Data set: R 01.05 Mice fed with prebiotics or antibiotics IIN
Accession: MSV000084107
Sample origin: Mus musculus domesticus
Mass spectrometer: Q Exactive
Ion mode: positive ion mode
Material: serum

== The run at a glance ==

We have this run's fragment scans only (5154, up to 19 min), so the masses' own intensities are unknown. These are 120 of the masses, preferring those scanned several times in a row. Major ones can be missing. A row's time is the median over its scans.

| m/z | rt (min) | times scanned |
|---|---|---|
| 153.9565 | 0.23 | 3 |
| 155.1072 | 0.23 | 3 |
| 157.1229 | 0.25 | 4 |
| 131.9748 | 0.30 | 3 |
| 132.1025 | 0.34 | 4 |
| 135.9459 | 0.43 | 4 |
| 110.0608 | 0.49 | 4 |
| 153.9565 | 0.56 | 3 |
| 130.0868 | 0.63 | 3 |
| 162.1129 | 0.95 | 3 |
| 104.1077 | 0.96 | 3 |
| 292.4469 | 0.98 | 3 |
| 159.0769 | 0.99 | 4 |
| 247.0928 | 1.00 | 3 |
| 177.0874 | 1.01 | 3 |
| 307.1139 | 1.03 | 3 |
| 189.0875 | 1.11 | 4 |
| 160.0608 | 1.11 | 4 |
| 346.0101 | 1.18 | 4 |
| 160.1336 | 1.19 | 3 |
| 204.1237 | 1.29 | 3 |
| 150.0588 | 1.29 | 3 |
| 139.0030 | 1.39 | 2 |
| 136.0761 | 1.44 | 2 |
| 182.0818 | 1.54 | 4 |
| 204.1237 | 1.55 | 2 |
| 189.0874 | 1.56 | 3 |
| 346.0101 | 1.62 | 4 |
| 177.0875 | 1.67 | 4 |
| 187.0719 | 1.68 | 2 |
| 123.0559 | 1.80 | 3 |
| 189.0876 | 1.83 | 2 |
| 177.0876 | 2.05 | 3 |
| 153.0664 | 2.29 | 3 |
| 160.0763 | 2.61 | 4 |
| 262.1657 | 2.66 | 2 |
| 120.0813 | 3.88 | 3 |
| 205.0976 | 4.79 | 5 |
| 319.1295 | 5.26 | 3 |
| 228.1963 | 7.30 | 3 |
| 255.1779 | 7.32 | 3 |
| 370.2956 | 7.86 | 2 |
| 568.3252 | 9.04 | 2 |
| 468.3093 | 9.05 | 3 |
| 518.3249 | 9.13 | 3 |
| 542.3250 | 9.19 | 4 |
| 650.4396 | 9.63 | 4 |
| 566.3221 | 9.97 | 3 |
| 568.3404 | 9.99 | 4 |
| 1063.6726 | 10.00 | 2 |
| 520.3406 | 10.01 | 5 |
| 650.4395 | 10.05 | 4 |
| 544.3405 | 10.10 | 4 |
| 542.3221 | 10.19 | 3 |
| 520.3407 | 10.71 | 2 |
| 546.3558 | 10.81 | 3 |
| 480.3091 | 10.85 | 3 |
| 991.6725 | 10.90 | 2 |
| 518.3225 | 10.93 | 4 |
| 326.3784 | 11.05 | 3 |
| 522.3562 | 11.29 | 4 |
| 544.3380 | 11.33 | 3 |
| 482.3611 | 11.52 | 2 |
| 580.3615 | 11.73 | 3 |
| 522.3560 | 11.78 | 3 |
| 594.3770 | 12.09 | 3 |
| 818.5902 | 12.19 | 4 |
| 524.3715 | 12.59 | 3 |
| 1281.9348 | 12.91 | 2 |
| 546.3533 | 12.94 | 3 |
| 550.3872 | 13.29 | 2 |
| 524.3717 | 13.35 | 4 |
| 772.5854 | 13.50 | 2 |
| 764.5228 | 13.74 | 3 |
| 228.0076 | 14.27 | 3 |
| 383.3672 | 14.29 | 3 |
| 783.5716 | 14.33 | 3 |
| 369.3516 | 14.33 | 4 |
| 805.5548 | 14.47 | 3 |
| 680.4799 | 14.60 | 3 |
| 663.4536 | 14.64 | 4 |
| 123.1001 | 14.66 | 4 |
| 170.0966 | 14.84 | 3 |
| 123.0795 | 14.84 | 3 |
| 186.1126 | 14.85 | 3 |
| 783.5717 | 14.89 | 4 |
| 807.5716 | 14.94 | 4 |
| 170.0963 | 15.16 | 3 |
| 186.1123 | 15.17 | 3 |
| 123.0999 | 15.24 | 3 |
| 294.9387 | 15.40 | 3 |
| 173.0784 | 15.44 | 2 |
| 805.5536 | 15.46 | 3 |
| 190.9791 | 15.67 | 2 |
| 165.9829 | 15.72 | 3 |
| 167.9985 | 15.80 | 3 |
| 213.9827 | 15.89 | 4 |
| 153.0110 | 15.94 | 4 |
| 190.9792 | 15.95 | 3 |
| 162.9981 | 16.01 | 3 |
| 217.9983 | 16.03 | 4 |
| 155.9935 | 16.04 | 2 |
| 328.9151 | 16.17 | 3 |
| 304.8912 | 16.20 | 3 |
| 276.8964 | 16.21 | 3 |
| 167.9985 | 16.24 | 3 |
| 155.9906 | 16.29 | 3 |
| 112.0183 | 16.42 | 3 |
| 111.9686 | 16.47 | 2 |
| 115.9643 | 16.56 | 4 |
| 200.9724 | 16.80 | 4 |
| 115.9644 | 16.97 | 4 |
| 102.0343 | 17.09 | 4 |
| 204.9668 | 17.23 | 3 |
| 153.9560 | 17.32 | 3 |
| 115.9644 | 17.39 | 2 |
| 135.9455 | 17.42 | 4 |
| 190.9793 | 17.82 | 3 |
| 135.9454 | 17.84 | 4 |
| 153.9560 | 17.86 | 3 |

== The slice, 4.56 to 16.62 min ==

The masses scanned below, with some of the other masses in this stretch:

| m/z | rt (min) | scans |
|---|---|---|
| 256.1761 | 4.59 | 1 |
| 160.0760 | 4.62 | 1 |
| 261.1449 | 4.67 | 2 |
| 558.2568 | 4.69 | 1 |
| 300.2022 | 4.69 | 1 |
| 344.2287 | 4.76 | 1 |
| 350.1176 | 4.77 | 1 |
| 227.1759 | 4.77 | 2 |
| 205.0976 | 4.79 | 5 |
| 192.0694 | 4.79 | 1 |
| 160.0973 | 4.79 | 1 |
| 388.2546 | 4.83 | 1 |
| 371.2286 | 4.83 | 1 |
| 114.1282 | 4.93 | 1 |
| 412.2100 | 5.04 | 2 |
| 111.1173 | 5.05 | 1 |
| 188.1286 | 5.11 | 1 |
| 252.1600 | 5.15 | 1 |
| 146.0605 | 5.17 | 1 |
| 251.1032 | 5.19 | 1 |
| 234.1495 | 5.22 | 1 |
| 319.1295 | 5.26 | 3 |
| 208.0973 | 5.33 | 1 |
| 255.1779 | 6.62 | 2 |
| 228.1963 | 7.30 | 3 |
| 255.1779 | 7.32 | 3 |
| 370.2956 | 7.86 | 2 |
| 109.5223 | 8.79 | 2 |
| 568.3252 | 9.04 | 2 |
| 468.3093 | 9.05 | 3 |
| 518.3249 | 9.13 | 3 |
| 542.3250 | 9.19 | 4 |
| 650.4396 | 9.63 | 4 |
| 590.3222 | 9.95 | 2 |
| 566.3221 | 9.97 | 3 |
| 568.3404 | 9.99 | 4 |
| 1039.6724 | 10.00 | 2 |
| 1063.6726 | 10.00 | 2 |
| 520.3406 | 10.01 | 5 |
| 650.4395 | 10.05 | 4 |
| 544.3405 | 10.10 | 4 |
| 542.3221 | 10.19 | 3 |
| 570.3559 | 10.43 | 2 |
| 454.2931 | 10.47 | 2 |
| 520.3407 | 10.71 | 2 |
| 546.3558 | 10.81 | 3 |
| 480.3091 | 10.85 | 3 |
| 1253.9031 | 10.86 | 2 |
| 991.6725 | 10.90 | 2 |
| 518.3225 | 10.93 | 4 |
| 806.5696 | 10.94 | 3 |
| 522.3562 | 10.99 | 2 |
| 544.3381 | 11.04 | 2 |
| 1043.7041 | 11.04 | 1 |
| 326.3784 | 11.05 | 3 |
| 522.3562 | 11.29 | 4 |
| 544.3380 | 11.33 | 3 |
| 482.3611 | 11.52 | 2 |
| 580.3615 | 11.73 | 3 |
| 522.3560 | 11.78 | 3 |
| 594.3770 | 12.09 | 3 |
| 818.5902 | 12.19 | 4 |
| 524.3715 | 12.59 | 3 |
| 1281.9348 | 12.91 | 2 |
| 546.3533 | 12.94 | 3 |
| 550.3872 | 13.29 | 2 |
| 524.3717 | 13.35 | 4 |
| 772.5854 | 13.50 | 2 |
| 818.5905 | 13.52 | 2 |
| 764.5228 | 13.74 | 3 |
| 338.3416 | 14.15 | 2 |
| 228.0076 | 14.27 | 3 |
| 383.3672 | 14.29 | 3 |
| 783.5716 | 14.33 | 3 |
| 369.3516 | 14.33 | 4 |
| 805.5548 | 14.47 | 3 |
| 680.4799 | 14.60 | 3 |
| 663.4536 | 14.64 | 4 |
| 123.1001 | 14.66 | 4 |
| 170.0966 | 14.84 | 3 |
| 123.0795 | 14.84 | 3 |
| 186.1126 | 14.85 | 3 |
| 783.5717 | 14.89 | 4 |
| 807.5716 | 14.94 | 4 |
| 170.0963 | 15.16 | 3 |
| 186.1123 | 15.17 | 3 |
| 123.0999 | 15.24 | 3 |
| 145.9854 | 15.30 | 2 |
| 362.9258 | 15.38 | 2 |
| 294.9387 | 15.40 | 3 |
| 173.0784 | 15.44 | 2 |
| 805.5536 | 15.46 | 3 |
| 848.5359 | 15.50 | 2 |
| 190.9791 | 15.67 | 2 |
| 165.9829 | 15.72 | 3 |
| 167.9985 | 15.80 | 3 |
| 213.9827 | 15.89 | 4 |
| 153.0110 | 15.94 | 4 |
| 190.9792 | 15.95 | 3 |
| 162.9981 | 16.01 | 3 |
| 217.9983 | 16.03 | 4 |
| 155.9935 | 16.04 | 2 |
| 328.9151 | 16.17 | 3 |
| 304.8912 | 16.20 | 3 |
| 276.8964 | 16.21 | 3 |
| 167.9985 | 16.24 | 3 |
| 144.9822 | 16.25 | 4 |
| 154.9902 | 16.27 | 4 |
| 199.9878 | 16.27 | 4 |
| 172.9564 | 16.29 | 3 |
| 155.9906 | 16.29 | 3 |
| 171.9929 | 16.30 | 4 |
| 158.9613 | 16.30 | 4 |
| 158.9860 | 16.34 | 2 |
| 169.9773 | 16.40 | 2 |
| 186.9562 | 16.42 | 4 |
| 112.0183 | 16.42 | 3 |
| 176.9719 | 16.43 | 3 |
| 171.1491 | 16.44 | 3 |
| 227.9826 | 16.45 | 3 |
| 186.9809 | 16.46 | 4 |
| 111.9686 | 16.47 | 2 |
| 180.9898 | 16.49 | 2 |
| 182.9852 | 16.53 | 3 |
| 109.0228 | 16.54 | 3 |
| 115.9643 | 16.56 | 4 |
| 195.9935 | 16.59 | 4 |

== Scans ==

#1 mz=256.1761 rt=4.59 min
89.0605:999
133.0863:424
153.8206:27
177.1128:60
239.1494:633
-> pentaethylene glycol, OCCOCCOCCOCCOCCO; C10H22O6, [M+NH4]+. No standard was run. Estimated probability 0.91. Likely class: Organooxygen compounds.
Chance of each structure for C10H22O6 [M+NH4]+: pentaethylene glycol, OCCOCCOCCOCCOCCO 0.91 | none of these 0.09
Annotated peaks: 89.0605 = C4H9O2+ from *CCOCCO | 133.0863 = C6H13O3+ from *CCOCCOCCO | 177.1128 = C8H17O4+ from *CCOCCOCCOCCO | 239.1494 = C10H23O6+ (NH3 lost)

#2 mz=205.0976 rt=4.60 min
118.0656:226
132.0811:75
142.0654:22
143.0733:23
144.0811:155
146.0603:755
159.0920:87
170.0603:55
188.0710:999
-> Neutral formula C11H12N2O2 ([M+H]+); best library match Tryptophan, SMILES NC(Cc1c[nH]c2ccccc12)C(=O)O. Ambiguous: O=C(O)CNCc1c[nH]c2ccccc12 fits too.
Annotated peaks: 118.0656 = C8H8N+ (C3H5NO2 lost) | 132.0811 = C9H10N+ (C2H3NO2 lost) | 142.0654 = C10H8N+ (CH5NO2 lost) | 144.0811 = C10H10N+ (CH3NO2 lost) | 146.0603 = C9H8NO+ (C2H5NO lost) | 159.0920 = C10H11N2+ (CH2O2 lost) | 170.0603 = C11H8NO+ (H2O + NH3 lost) | 188.0710 = C11H10NO2+ (NH3 lost)

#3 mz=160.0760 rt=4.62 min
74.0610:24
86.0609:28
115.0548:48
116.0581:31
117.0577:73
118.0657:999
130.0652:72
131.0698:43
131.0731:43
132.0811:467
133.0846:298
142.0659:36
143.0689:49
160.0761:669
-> Ion C10H10NO+, likely [M+H]+ of C10H9NO; structure open. Estimated probability 0.95. Likely class: Indoles and derivatives.
Chance of each structure for C10H9NO [M+H]+: Indole-3-acetaldehyde, O=CCc1c[nH]c2ccccc12 0.29 | none of these 0.71
Annotated peaks: 115.0548 = C9H7+ (CH3NO lost) | 118.0657 = C8H8N+ (C2H2O lost) | 130.0652 = C9H8N+ (CH2O lost) | 132.0811 = C9H10N+ (CO lost) | 160.0761 = C10H10NO+ precursor

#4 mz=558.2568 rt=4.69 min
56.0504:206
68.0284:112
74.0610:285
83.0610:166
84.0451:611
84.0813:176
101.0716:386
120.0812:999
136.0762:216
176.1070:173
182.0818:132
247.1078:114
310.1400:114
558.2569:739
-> Ion C27H36N5O8+, likely [M+H]+ of C27H35N5O8; structure open. Estimated probability 1.00.
Chance of each structure for C27H35N5O8 [M+H]+: CC(O)C(NC(=O)C(N)Cc1ccccc1)C(=O)NC(CCC(N)=O)C(=O)NC(Cc1ccc(O)cc1)C(=O)O (in silico) 0.12 | none of these 0.88
Annotated peaks: 56.0504 = C3H6N+ | 74.0610 = C3H8NO+ | 83.0610 = C4H7N2+ | 84.0451 = C4H6NO+ | 84.0813 = C5H10N+ | 101.0716 = C4H9N2O+ | 120.0812 = C8H10N+ | 136.0762 = C8H10NO+ | 176.1070 = C9H12N4+• | 182.0818 = C9H12NO3+ | 247.1078 = C11H13N5O2+• | 310.1400 = C14H20N3O5+ | 558.2569 = C27H36N5O8+ precursor

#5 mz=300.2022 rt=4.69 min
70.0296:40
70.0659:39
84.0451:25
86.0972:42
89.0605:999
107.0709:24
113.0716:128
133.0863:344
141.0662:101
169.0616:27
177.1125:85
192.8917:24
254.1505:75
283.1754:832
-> Hexaethylene glycol, OCCOCCOCCOCCOCCOCCO; C12H26O7, [M+NH4]+. No standard was run. Estimated probability 0.91. Likely class: Organooxygen compounds.
Chance of each structure for C12H26O7 [M+NH4]+: Hexaethylene glycol, OCCOCCOCCOCCOCCOCCO 0.91 | none of these 0.09
Annotated peaks: 89.0605 = C4H9O2+ from *CCOCCO | 133.0863 = C6H13O3+ from *CCOCCOCCO | 283.1754 = C12H27O7+ (NH3 lost)

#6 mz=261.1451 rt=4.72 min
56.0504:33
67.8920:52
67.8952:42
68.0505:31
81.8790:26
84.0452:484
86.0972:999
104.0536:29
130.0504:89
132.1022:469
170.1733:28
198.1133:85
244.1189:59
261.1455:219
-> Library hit: gamma-Glutamylleucine; C11H20N2O5; [M+H]+; CC(C)CC(NC(=O)CCC(N)C(=O)O)C(=O)O. No standard was run, so an isomer is possible.
Annotated peaks: 56.0504 = C3H6N+ | 84.0452 = C4H6NO+ (C7H15NO4 lost) | 86.0972 = C5H12N+ (C6H9NO5 lost) | 130.0504 = C5H8NO3+ (C6H13NO2 lost) | 132.1022 = C6H14NO2+ (C5H7NO3 lost) | 198.1133 = C10H16NO3+ (CH5NO2 lost) | 244.1189 = C11H18NO5+ (NH3 lost) | 261.1455 = C11H21N2O5+ precursor

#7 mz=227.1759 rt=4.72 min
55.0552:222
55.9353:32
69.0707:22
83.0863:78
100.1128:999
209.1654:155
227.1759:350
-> Composition C12H23N2O2+; not identified further. Estimated probability 1.00.
Annotated peaks: 55.0552 = C4H7+ (C8H16N2O2 lost) | 83.0863 = C6H11+ (C6H12N2O2 lost) | 100.1128 = C6H14N+ (C6H9NO2 lost) | 209.1654 = C12H21N2O+ (H2O lost) | 227.1759 = C12H23N2O2+ precursor

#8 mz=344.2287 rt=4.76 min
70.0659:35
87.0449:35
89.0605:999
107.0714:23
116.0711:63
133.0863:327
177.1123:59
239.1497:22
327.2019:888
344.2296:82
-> heptaethylene glycol, OCCOCCOCCOCCOCCOCCOCCO; C14H30O8, [M+NH4]+. No standard was run. Estimated probability 0.94. Likely class: Organooxygen compounds.
Chance of each structure for C14H30O8 [M+NH4]+: heptaethylene glycol, OCCOCCOCCOCCOCCOCCOCCO 0.94 | none of these 0.06
Annotated peaks: 89.0605 = C4H9O2+ from *CCOCCO | 133.0863 = C6H13O3+ from *CCOCCOCCO | 177.1123 = C8H17O4+ from *CCOCCOCCOCCO | 327.2019 = C14H31O8+ (NH3 lost) | 344.2296 = C14H34NO8+ precursor

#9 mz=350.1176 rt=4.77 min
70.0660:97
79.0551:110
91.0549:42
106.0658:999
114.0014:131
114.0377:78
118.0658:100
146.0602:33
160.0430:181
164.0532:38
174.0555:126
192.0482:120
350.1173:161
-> Putatively Ampicillin (C16H19N3O4S, [M+H]+): CC1(C)SC2C(NC(=O)C(N)c3ccccc3)C(=O)N2C1C(=O)O No standard was run, so an isomer is possible. Class: Lactams.
Annotated peaks: 70.0660 = C4H8N+ | 79.0551 = C6H7+ from *c1ccccc1 | 91.0549 = C7H7+ benzyl/tropylium | 106.0658 = C7H8N+ from *C(N)c1ccccc1 | 114.0014 = C4H4NOS+ | 114.0377 = C5H8NS+ | 118.0658 = C8H8N+ | 146.0602 = C9H8NO+ | 160.0430 = C6H10NO2S+ (C10H10N2O2 lost) | 164.0532 = C9H10NS+ (C7H10N2O4 lost) | 174.0555 = C10H8NO2+ (C6H12N2O2S lost) | 192.0482 = C10H10NOS+ (C6H10N2O3 lost) | 350.1173 = C16H20N3O4S+ precursor

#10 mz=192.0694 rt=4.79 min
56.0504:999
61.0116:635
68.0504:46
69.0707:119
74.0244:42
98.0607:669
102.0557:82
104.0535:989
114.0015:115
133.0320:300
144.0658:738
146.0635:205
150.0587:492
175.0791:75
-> Neutral formula C7H13NO3S ([M+H]+); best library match N-acetyl-dl-methionine, SMILES CSCCC(NC(C)=O)C(=O)O. The spectrum does not separate it from CCCC(=O)NC(CS)C(=O)O. Belongs to Carboxylic acids and derivatives.
Annotated peaks: 56.0504 = C3H6N+ (C4H8O3S lost) | 61.0116 = C2H5S+ (C5H9NO3 lost) | 68.0504 = C4H6N+ (C3H8O3S lost) | 74.0244 = C2H4NO2+ (C5H10OS lost) | 98.0607 = C5H8NO+ (C2H6O2S lost) | 102.0557 = C4H8NO2+ (C3H6OS lost) | 104.0535 = C4H10NS+ (C3H4O3 lost) | 133.0320 = C5H9O2S+ (C2H5NO lost) | 144.0658 = C6H10NO3+ (CH4S lost) | 146.0635 = C6H12NOS+ (CH2O2 lost) | 150.0587 = C5H12NO2S+ (C2H2O lost)

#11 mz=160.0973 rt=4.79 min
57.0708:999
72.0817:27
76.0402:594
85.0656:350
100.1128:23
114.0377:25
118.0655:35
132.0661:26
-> Ion C7H14NO3+, likely [M+H]+ of C7H13NO3; structure open. Estimated probability 0.98. Likely class: Carboxylic acids and derivatives.
Chance of each structure for C7H13NO3 [M+H]+: Gly-C5:0, CCCCC(=O)NCC(=O)O 0.20 | Isovalerylglycine, CC(C)CC(=O)NCC(=O)O 0.08 | none of these 0.72
Annotated peaks: 57.0708 = C4H9+ (C3H5NO3 lost) | 76.0402 = C2H6NO2+ (C5H8O lost) | 85.0656 = C5H9O+ (C2H5NO2 lost)

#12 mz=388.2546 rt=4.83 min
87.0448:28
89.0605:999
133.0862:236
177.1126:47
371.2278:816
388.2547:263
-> Octaethylene glycol, OCCOCCOCCOCCOCCOCCOCCOCCO; C16H34O9, [M+NH4]+. No standard was run. Estimated probability 0.91. Likely class: Organooxygen compounds.
Chance of each structure for C16H34O9 [M+NH4]+: Octaethylene glycol, OCCOCCOCCOCCOCCOCCOCCOCCO 0.91 | none of these 0.09
Annotated peaks: 89.0605 = C4H9O2+ from *CCOCCO | 133.0862 = C6H13O3+ from *CCOCCOCCO | 177.1126 = C8H17O4+ from *CCOCCOCCOCCO | 388.2547 = C16H38NO9+ precursor

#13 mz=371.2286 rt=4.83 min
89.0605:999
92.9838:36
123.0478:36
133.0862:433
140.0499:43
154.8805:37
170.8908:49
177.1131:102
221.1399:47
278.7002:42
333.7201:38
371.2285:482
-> Appears at about the same time as scan 12, and together they fit one molecule, C16H34O9, as [M+NH4]+ there and [M+H]+ here. Likely Octaethylene glycol, OCCOCCOCCOCCOCCOCCOCCOCCO (C16H34O9, [M+H]+). Estimated probability 0.90. Likely class: Organooxygen compounds.
Chance of each structure for C16H34O9 [M+H]+: Octaethylene glycol, OCCOCCOCCOCCOCCOCCOCCOCCO 0.90 | none of these 0.10
Annotated peaks: 89.0605 = C4H9O2+ from *CCOCCO | 133.0862 = C6H13O3+ from *CCOCCOCCO | 177.1131 = C8H17O4+ from *CCOCCOCCOCCO | 221.1399 = C10H21O5+ from *CCOCCOCCOCCOCCO | 371.2285 = C16H35O9+ precursor

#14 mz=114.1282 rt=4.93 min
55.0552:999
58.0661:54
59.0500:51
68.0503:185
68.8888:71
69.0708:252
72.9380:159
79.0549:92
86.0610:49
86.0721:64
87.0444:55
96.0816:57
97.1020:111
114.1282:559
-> Composition C7H16N+; not identified further. Estimated probability 0.95.
Annotated peaks: 55.0552 = C4H7+ (C3H9N lost) | 58.0661 = C3H8N+ (C4H8 lost) | 69.0708 = C5H9+ (C2H7N lost) | 97.1020 = C7H13+ (NH3 lost) | 114.1282 = C7H16N+ precursor

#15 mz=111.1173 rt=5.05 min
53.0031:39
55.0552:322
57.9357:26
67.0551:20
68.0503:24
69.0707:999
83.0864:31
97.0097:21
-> Composition C8H15+; not identified further. Estimated probability 1.00.
Annotated peaks: 55.0552 = C4H7+ (C4H8 lost) | 69.0707 = C5H9+ (C3H6 lost)

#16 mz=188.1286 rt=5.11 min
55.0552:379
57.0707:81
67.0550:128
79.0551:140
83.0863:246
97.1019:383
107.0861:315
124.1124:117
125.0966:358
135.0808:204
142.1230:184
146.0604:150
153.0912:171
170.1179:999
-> Ion C9H18NO3+, likely [M+H]+ of C9H17NO3; structure open. Estimated probability 0.93. Likely class: Fatty Acyls.
Chance of each structure for C9H17NO3 [M+H]+: 9-amino-9-oxononanoic acid, NC(=O)CCCCCCCC(=O)O 0.41 | none of these 0.59
Annotated peaks: 55.0552 = C4H7+ (C5H11NO3 lost) | 57.0707 = C4H9+ (C5H9NO3 lost) | 67.0550 = C5H7+ (C4H11NO3 lost) | 79.0551 = C6H7+ | 83.0863 = C6H11+ (C3H7NO3 lost) | 97.1019 = C7H13+ (C2H5NO3 lost) | 107.0861 = C8H11+ | 124.1124 = C8H14N+ (CH2O2 + H2O lost) | 125.0966 = C8H13O+ (CH5NO2 lost) | 135.0808 = C9H11O+ (2 H2O + NH3 lost) | 142.1230 = C8H16NO+ (CH2O2 lost) | 153.0912 = C9H13O2+ (H2O + NH3 lost) | 170.1179 = C9H16NO2+ (H2O lost)

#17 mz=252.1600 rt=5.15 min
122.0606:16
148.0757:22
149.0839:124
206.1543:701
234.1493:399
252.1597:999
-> Ion C14H22NO3+, likely [M+H]+ of C14H21NO3; structure open. Estimated probability 0.93.
Chance of each structure for C14H21NO3 [M+H]+: CC(C)CC(NCCc1ccc(O)cc1)C(=O)O 0.10 | 8-(5-hydroxy-6-methyl-2-pyridinyl)octanoic acid, Cc1nc(CCCCCCCC(=O)O)ccc1O 0.06 | 2-[(2-hydroxy-2-phenylethyl)amino]-4-methylpentanoic acid, CC(C)CC(NCC(O)c1ccccc1)C(=O)O 0.05 | none of these 0.79
Annotated peaks: 149.0839 = C9H11NO+• | 206.1543 = C13H20NO+ (CH2O2 lost) | 234.1493 = C14H20NO2+ (H2O lost) | 252.1597 = C14H22NO3+ precursor

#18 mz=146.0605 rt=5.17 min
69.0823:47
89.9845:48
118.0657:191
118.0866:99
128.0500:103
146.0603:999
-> Composition C9H8NO+; not identified further. Estimated probability 1.00. Likely class: Quinolines and derivatives.
Annotated peaks: 118.0657 = C8H8N+ (CO lost) | 128.0500 = C9H6N+ (H2O lost) | 146.0603 = C9H8NO+ precursor

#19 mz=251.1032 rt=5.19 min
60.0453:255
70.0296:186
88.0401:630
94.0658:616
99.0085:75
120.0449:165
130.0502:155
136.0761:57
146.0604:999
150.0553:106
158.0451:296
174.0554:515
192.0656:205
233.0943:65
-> [M+H]+ of C12H14N2O4; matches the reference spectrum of CC(=O)NC(CC(=O)c1ccccc1N)C(=O)O.
Annotated peaks: 60.0453 = C2H6NO+ (C10H9NO3 lost) | 70.0296 = C3H4NO+ (C9H11NO3 lost) | 88.0401 = C3H6NO2+ (C9H9NO2 lost) | 94.0658 = C6H8N+ from *c1ccccc1N | 99.0085 = C4H3O3+ (C8H12N2O lost) | 120.0449 = C7H6NO+ from *C(=O)c1ccccc1N | 130.0502 = C5H8NO3+ from *CC(NC(C)=O)C(=O)O | 136.0761 = C8H10NO+ from *CC(=O)c1ccccc1N | 146.0604 = C9H8NO+ (C3H7NO3 lost) | 150.0553 = C8H8NO2+ (C4H7NO2 lost) | 158.0451 = C6H8NO4+ from *C(=O)CC(NC(C)=O)C(=O)O | 174.0554 = C10H8NO2+ (C2H7NO2 lost) | 233.0943 = C12H13N2O3+ (H2O lost)

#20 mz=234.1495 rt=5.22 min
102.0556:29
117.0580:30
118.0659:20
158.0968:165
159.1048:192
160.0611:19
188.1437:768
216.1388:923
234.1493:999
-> Composition C14H20NO2+; not identified further. Estimated probability 1.00.
Annotated peaks: 158.0968 = C11H12N+ (C3H8O2 lost) | 159.1048 = C11H13N+• | 188.1437 = C13H18N+ (CH2O2 lost) | 216.1388 = C14H18NO+ (H2O lost) | 234.1493 = C14H20NO2+ precursor

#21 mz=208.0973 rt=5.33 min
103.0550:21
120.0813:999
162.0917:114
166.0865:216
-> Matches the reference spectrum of N-acetylphenylalanine. Formula C11H13NO3, ion [M+H]+, structure CC(=O)NC(Cc1ccccc1)C(=O)O. Stereochemistry is not determined. Compound class: Organic acids and derivatives > Carboxylic acids and derivatives.
Annotated peaks: 103.0550 = C8H7+ (C3H7NO3 lost) | 120.0813 = C8H10N+ phenylalanine immonium | 162.0917 = C10H12NO+ (CH2O2 lost) | 166.0865 = C9H12NO2+ (C2H2O lost)

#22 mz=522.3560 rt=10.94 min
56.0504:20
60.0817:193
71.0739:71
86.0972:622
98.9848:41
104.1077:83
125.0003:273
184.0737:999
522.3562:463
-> LPC 18:1, C26H52NO7P, [M+H]+; lysophosphatidylcholine by its class-specific fragments. The chain is known only by its carbons and double bonds.
Annotated peaks: 60.0817 = C3H10N+ | 86.0972 = C5H12N+ | 98.9848 = H4O4P+ | 104.1077 = C5H14NO+ | 125.0003 = C2H6O4P+ | 184.0737 = C5H15NO4P+ | 522.3562 = C26H53NO7P+ precursor

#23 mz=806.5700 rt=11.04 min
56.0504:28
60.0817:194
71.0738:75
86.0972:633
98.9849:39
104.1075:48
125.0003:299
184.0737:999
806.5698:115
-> Level 3: PC 38:6 | C46H80NO8P | [M+H]+. Sum composition; the individual chains are not resolved.
Annotated peaks: 60.0817 = C3H10N+ | 86.0972 = C5H12N+ | 104.1075 = C5H14NO+ | 125.0003 = C2H6O4P+ | 184.0737 = C5H15NO4P+ | 806.5698 = C46H81NO8P+ precursor

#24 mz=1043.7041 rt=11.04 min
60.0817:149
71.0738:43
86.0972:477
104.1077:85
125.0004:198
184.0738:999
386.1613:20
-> Appears at about the same time as scan 22, and the two masses fit one molecule, C26H52NO7P, as [M+H]+ there and [2M+H]+ here. Lipid LPC 18:1 (C26H52NO7P, [2M+H]+); chains and positions are not fixed. This ion alone may not settle the call. Estimated probability 0.91.
Annotated peaks: 60.0817 = C3H10N+ | 86.0972 = C5H12N+ | 104.1077 = C5H14NO+ | 125.0004 = C2H6O4P+ | 184.0738 = C5H15NO4P+

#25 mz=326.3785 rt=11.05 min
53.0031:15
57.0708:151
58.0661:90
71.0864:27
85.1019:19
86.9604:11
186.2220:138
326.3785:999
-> [M]+ of C22H48N: Didecyl-dimethylammonium, CCCCCCCCCC[N+](C)(C)CCCCCCCCCC, or an isomer much like it. Estimated probability 0.97. Likely class: Organonitrogen compounds.
Annotated peaks: 57.0708 = C4H9+ | 58.0661 = C3H8N+ | 71.0864 = C5H11+ | 85.1019 = C6H13+ | 186.2220 = C12H28N+ (C10H20 lost) | 326.3785 = C22H48N+ precursor

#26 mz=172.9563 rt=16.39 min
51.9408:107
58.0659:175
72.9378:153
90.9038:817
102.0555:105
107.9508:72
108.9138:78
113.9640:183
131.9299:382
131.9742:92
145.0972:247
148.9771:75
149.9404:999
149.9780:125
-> Reads as inorganic or metal-containing ion. Estimated probability 0.80.

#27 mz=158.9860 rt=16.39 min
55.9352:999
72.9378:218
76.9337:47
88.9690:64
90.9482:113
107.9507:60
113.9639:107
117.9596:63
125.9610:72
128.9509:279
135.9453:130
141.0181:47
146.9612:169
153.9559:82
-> Reads as inorganic or metal-containing ion. Estimated probability 0.80.

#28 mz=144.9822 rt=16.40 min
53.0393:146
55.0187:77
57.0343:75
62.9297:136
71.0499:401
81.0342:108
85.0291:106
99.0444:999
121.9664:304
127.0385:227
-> Reads as inorganic or metal-containing ion. This scan alone may not settle the call. Estimated probability 0.78.

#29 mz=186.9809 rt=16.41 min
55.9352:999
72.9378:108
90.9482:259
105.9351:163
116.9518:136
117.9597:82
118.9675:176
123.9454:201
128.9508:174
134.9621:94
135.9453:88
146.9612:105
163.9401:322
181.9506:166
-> Reads as inorganic or metal-containing ion. Estimated probability 0.80.

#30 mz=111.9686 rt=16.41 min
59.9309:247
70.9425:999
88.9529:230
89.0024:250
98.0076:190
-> Reads as inorganic or metal-containing ion. Estimated probability 0.80.

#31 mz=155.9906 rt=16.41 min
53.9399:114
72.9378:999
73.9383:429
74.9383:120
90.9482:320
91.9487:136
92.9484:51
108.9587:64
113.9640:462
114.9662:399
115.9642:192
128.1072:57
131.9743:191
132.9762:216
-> Reads as inorganic or metal-containing ion. Estimated probability 0.80.

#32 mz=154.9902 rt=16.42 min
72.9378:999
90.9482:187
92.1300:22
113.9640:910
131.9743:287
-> Reads as inorganic or metal-containing ion. Estimated probability 0.80.

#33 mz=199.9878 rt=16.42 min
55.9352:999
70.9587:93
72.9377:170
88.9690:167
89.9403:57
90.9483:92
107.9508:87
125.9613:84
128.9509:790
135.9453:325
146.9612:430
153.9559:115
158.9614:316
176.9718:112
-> Reads as inorganic or metal-containing ion. Estimated probability 0.80.

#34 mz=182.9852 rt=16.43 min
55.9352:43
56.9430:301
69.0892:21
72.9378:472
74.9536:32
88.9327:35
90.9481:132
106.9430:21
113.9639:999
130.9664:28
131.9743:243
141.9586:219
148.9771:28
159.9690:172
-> Reads as inorganic or metal-containing ion. Estimated probability 0.80.

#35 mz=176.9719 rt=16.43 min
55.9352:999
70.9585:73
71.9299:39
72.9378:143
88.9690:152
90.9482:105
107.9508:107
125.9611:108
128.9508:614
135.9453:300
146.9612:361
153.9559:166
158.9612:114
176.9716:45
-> Reads as inorganic or metal-containing ion. Estimated probability 0.80.

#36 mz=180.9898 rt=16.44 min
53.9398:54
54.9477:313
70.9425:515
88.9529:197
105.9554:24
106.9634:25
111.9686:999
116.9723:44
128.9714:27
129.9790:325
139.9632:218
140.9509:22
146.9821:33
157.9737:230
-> Reads as inorganic or metal-containing ion. Estimated probability 0.80.

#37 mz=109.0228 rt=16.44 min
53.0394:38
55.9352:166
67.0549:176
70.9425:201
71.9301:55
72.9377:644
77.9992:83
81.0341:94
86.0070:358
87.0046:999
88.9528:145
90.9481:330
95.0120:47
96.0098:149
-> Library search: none. Formula: undetermined.

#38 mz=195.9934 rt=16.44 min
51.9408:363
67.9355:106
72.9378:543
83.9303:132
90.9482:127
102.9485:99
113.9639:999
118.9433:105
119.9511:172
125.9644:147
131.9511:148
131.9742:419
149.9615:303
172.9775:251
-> Reads as inorganic or metal-containing ion. Estimated probability 0.80.

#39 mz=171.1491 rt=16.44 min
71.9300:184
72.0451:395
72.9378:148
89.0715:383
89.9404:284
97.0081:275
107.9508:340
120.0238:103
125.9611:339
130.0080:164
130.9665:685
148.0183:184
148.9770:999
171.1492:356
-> Best ion formula, uncertain: C9H19N2O+. Some main peaks are unassigned, so the spectrum may be mixed.

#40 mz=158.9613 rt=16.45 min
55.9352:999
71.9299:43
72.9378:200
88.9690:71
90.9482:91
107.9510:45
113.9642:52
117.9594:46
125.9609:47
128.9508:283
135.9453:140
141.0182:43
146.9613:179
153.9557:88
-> Reads as salt cluster ion. Estimated probability 0.80.

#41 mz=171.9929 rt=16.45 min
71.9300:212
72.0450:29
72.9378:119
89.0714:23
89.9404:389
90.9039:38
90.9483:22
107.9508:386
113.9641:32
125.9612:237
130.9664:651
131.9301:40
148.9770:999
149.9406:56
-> Reads as inorganic or metal-containing ion. Estimated probability 0.80.

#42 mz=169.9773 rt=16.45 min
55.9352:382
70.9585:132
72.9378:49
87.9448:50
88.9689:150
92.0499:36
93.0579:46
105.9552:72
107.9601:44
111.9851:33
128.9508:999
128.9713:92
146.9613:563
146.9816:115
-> Reads as inorganic or metal-containing ion. Estimated probability 0.80.

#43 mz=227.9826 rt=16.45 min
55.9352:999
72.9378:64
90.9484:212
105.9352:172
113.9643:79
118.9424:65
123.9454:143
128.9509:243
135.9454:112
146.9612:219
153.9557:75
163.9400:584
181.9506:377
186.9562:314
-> Reads as inorganic or metal-containing ion. Estimated probability 0.80.

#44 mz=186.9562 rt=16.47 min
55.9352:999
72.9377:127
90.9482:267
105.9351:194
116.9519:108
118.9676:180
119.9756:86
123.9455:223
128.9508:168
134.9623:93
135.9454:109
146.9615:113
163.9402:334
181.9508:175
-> Reads as inorganic or metal-containing ion. Estimated probability 0.80.

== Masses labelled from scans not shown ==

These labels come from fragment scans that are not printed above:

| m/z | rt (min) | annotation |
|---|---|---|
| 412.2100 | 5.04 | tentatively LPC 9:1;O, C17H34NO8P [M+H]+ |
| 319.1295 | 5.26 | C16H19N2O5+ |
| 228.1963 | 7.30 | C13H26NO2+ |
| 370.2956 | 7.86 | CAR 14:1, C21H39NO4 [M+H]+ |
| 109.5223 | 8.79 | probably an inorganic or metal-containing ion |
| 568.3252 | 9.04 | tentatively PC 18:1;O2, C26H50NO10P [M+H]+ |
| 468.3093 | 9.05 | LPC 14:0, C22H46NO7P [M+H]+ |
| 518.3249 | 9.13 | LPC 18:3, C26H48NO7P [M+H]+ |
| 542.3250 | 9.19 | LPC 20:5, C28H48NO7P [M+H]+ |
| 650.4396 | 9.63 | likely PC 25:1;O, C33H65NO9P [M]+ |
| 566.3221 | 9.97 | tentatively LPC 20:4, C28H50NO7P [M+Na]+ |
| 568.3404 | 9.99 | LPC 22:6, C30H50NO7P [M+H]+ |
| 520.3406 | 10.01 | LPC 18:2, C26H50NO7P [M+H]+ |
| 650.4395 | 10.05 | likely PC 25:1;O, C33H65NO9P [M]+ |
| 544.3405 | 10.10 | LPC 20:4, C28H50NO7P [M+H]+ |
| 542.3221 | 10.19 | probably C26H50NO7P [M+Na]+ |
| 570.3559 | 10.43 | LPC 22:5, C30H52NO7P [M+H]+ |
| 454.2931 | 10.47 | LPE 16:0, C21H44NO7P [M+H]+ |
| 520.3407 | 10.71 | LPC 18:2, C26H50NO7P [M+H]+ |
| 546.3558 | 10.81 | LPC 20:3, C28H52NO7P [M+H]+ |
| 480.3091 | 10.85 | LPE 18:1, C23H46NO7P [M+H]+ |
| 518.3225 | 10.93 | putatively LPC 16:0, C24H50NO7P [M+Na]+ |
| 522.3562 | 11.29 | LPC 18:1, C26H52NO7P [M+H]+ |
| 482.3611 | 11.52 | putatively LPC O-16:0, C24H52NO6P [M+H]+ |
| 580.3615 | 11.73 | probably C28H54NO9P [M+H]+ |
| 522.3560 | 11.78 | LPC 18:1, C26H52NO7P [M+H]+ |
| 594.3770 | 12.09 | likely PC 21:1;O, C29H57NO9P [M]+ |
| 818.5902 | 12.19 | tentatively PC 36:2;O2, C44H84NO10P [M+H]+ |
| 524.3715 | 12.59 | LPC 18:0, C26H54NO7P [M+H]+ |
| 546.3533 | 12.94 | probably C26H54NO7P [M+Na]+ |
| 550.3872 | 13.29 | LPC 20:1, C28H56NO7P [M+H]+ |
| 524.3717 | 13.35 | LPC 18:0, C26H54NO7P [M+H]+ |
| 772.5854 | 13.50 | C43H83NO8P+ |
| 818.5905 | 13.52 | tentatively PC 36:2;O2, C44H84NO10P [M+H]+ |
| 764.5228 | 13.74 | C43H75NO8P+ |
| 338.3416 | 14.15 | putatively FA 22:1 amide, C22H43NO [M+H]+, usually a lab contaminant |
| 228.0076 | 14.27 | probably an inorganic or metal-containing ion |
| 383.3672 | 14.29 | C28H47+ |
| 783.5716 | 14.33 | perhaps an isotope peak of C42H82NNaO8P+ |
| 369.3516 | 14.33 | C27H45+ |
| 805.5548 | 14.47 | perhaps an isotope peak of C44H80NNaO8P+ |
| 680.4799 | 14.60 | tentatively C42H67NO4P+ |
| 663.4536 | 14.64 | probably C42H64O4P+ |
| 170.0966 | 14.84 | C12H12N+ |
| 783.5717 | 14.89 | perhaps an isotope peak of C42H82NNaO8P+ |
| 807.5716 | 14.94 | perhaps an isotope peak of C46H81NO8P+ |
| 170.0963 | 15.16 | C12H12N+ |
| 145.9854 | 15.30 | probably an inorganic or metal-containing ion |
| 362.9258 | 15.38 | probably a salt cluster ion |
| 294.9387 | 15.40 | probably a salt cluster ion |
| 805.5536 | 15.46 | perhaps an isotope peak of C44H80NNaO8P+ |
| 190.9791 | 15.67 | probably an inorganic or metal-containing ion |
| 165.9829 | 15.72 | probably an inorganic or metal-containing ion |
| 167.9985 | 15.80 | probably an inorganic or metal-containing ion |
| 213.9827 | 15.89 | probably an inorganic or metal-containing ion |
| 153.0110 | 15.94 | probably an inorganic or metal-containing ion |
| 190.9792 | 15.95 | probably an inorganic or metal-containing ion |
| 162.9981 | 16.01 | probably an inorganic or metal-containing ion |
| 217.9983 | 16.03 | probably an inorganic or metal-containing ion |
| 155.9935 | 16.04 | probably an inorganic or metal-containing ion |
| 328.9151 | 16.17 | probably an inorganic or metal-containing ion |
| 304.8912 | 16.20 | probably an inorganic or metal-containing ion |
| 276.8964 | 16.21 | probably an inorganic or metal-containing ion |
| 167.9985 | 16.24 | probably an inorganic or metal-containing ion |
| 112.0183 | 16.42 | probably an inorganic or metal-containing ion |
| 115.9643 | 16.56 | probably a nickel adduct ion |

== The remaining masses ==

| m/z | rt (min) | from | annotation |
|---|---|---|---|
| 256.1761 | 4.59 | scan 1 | pentaethylene glycol, C10H22O6 [M+NH4]+, usually a lab contaminant |
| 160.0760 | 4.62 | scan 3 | probably C10H9NO [M+H]+ |
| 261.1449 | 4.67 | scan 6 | putatively gamma-Glutamylleucine or an isomer, C11H20N2O5 [M+H]+ |
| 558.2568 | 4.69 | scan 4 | probably C27H35N5O8 [M+H]+ |
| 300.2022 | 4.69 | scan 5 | Hexaethylene glycol, C12H26O7 [M+NH4]+, usually a lab contaminant |
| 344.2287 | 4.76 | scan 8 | heptaethylene glycol, C14H30O8 [M+NH4]+, usually a lab contaminant |
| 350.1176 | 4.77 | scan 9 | putatively Ampicillin, C16H19N3O4S [M+H]+ |
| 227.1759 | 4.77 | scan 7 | C12H23N2O2+ |
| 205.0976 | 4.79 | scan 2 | putatively Tryptophan or an isomer, C11H12N2O2 [M+H]+ |
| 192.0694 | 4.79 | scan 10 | putatively N-acetyl-dl-methionine or an isomer, C7H13NO3S [M+H]+ |
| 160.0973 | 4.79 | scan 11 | probably C7H13NO3 [M+H]+ |
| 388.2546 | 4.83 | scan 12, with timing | probably [M+NH4]+ of the molecule that gives 371.2286 (likely Octaethylene glycol), usually a lab contaminant |
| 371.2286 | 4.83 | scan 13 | likely Octaethylene glycol, C16H34O9 [M+H]+, usually a lab contaminant |
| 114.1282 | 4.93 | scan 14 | C7H16N+ |
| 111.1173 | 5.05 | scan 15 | C8H15+ |
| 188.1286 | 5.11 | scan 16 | probably C9H17NO3 [M+H]+ |
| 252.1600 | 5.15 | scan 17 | probably C14H21NO3 [M+H]+ |
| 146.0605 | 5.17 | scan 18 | C9H8NO+ |
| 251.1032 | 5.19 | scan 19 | putatively CC(=O)NC(CC(=O)c1ccccc1N)C(=O)O, C12H14N2O4 [M+H]+ |
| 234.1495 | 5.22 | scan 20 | C14H20NO2+ |
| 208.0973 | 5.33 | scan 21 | putatively N-acetylphenylalanine, C11H13NO3 [M+H]+ |
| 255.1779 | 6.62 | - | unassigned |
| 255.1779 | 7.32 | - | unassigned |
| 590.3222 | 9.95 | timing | probably [M+Na]+ of the molecule that gives 568.3404 (LPC 22:6) |
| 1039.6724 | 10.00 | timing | probably [2M+H]+ of the molecule that gives 520.3406 (LPC 18:2) |
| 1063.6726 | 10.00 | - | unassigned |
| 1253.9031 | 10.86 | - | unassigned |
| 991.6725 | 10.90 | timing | probably [2M+H]+ of the molecule that gives 518.3225 (putatively LPC 16:0) |
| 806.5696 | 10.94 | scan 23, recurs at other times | PC 38:6, C46H80NO8P [M+H]+ (perhaps background, or a peak's tail) |
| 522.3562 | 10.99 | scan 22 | LPC 18:1, C26H52NO7P [M+H]+ |
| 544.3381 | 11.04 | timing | probably [M+Na]+ of the molecule that gives 522.3562 (LPC 18:1) |
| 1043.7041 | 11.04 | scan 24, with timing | probably [2M+H]+ of the molecule that gives 522.3562 (LPC 18:1) |
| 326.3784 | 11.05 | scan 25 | Didecyl-dimethylammonium or an isomer, C22H48N [M]+, usually a lab contaminant |
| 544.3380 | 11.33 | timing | probably [M+Na]+ of the molecule that gives 522.3562 (LPC 18:1) |
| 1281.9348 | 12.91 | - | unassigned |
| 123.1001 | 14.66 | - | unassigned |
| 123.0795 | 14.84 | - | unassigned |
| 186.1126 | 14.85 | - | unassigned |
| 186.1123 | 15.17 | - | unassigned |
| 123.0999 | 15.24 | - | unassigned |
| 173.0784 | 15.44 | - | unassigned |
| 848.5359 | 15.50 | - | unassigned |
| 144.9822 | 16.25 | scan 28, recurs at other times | probably an inorganic or metal-containing ion (perhaps background, or a peak's tail) |
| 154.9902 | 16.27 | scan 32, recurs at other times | probably an inorganic or metal-containing ion (perhaps background, or a peak's tail) |
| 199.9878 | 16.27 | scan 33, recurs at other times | probably an inorganic or metal-containing ion (perhaps background, or a peak's tail) |
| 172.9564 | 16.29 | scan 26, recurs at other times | probably an inorganic or metal-containing ion (perhaps background, or a peak's tail) |
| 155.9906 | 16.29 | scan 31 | probably an inorganic or metal-containing ion |
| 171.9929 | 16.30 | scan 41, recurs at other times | probably an inorganic or metal-containing ion (perhaps background, or a peak's tail) |
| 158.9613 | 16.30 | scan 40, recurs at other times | probably a salt cluster ion (perhaps background, or a peak's tail) |
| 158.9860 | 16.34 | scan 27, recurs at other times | probably an inorganic or metal-containing ion (perhaps background, or a peak's tail) |
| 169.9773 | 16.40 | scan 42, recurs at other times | probably an inorganic or metal-containing ion (perhaps background, or a peak's tail) |
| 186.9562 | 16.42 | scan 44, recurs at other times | probably an inorganic or metal-containing ion (perhaps background, or a peak's tail) |
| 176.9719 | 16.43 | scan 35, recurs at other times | probably an inorganic or metal-containing ion (perhaps background, or a peak's tail) |
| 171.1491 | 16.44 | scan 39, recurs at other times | tentatively C9H19N2O+ (the spectrum may be mixed) (perhaps background, or a peak's tail) |
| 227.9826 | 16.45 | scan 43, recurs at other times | probably an inorganic or metal-containing ion (perhaps background, or a peak's tail) |
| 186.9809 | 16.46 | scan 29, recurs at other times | probably an inorganic or metal-containing ion (perhaps background, or a peak's tail) |
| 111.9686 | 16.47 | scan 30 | probably an inorganic or metal-containing ion |
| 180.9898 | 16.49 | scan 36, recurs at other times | probably an inorganic or metal-containing ion (perhaps background, or a peak's tail) |
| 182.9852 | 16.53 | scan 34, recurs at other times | probably an inorganic or metal-containing ion (perhaps background, or a peak's tail) |
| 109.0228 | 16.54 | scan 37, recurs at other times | unassigned (perhaps background, or a peak's tail) |
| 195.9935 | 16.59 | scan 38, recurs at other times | probably an inorganic or metal-containing ion (perhaps background, or a peak's tail) |

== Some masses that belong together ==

- At 4.83 min, 2 masses probably come from one molecule, likely Octaethylene glycol (C16H34O9), usually a lab contaminant: 371.2286 [M+H]+ and 388.2546 [M+NH4]+.
- At 9.99 min, 2 masses probably come from one molecule, LPC 22:6 (C30H50NO7P): 568.3404 [M+H]+ and 590.3222 [M+Na]+.
- At 10.01 min, 2 masses probably come from one molecule, LPC 18:2 (C26H50NO7P): 520.3406 [M+H]+ and 1039.6724 [2M+H]+.
- At 10.93 min, 2 masses probably come from one molecule, putatively LPC 16:0 (C24H50NO7P): 518.3225 [M+Na]+ and 991.6725 [2M+H]+.
- At 10.99 min, 3 masses probably come from one molecule, LPC 18:1 (C26H52NO7P): 522.3562 [M+H]+, 544.3381 [M+Na]+ and 1043.7041 [2M+H]+.
- At 11.29 min, 2 masses probably come from one molecule, LPC 18:1 (C26H52NO7P): 522.3562 [M+H]+ and 544.3380 [M+Na]+.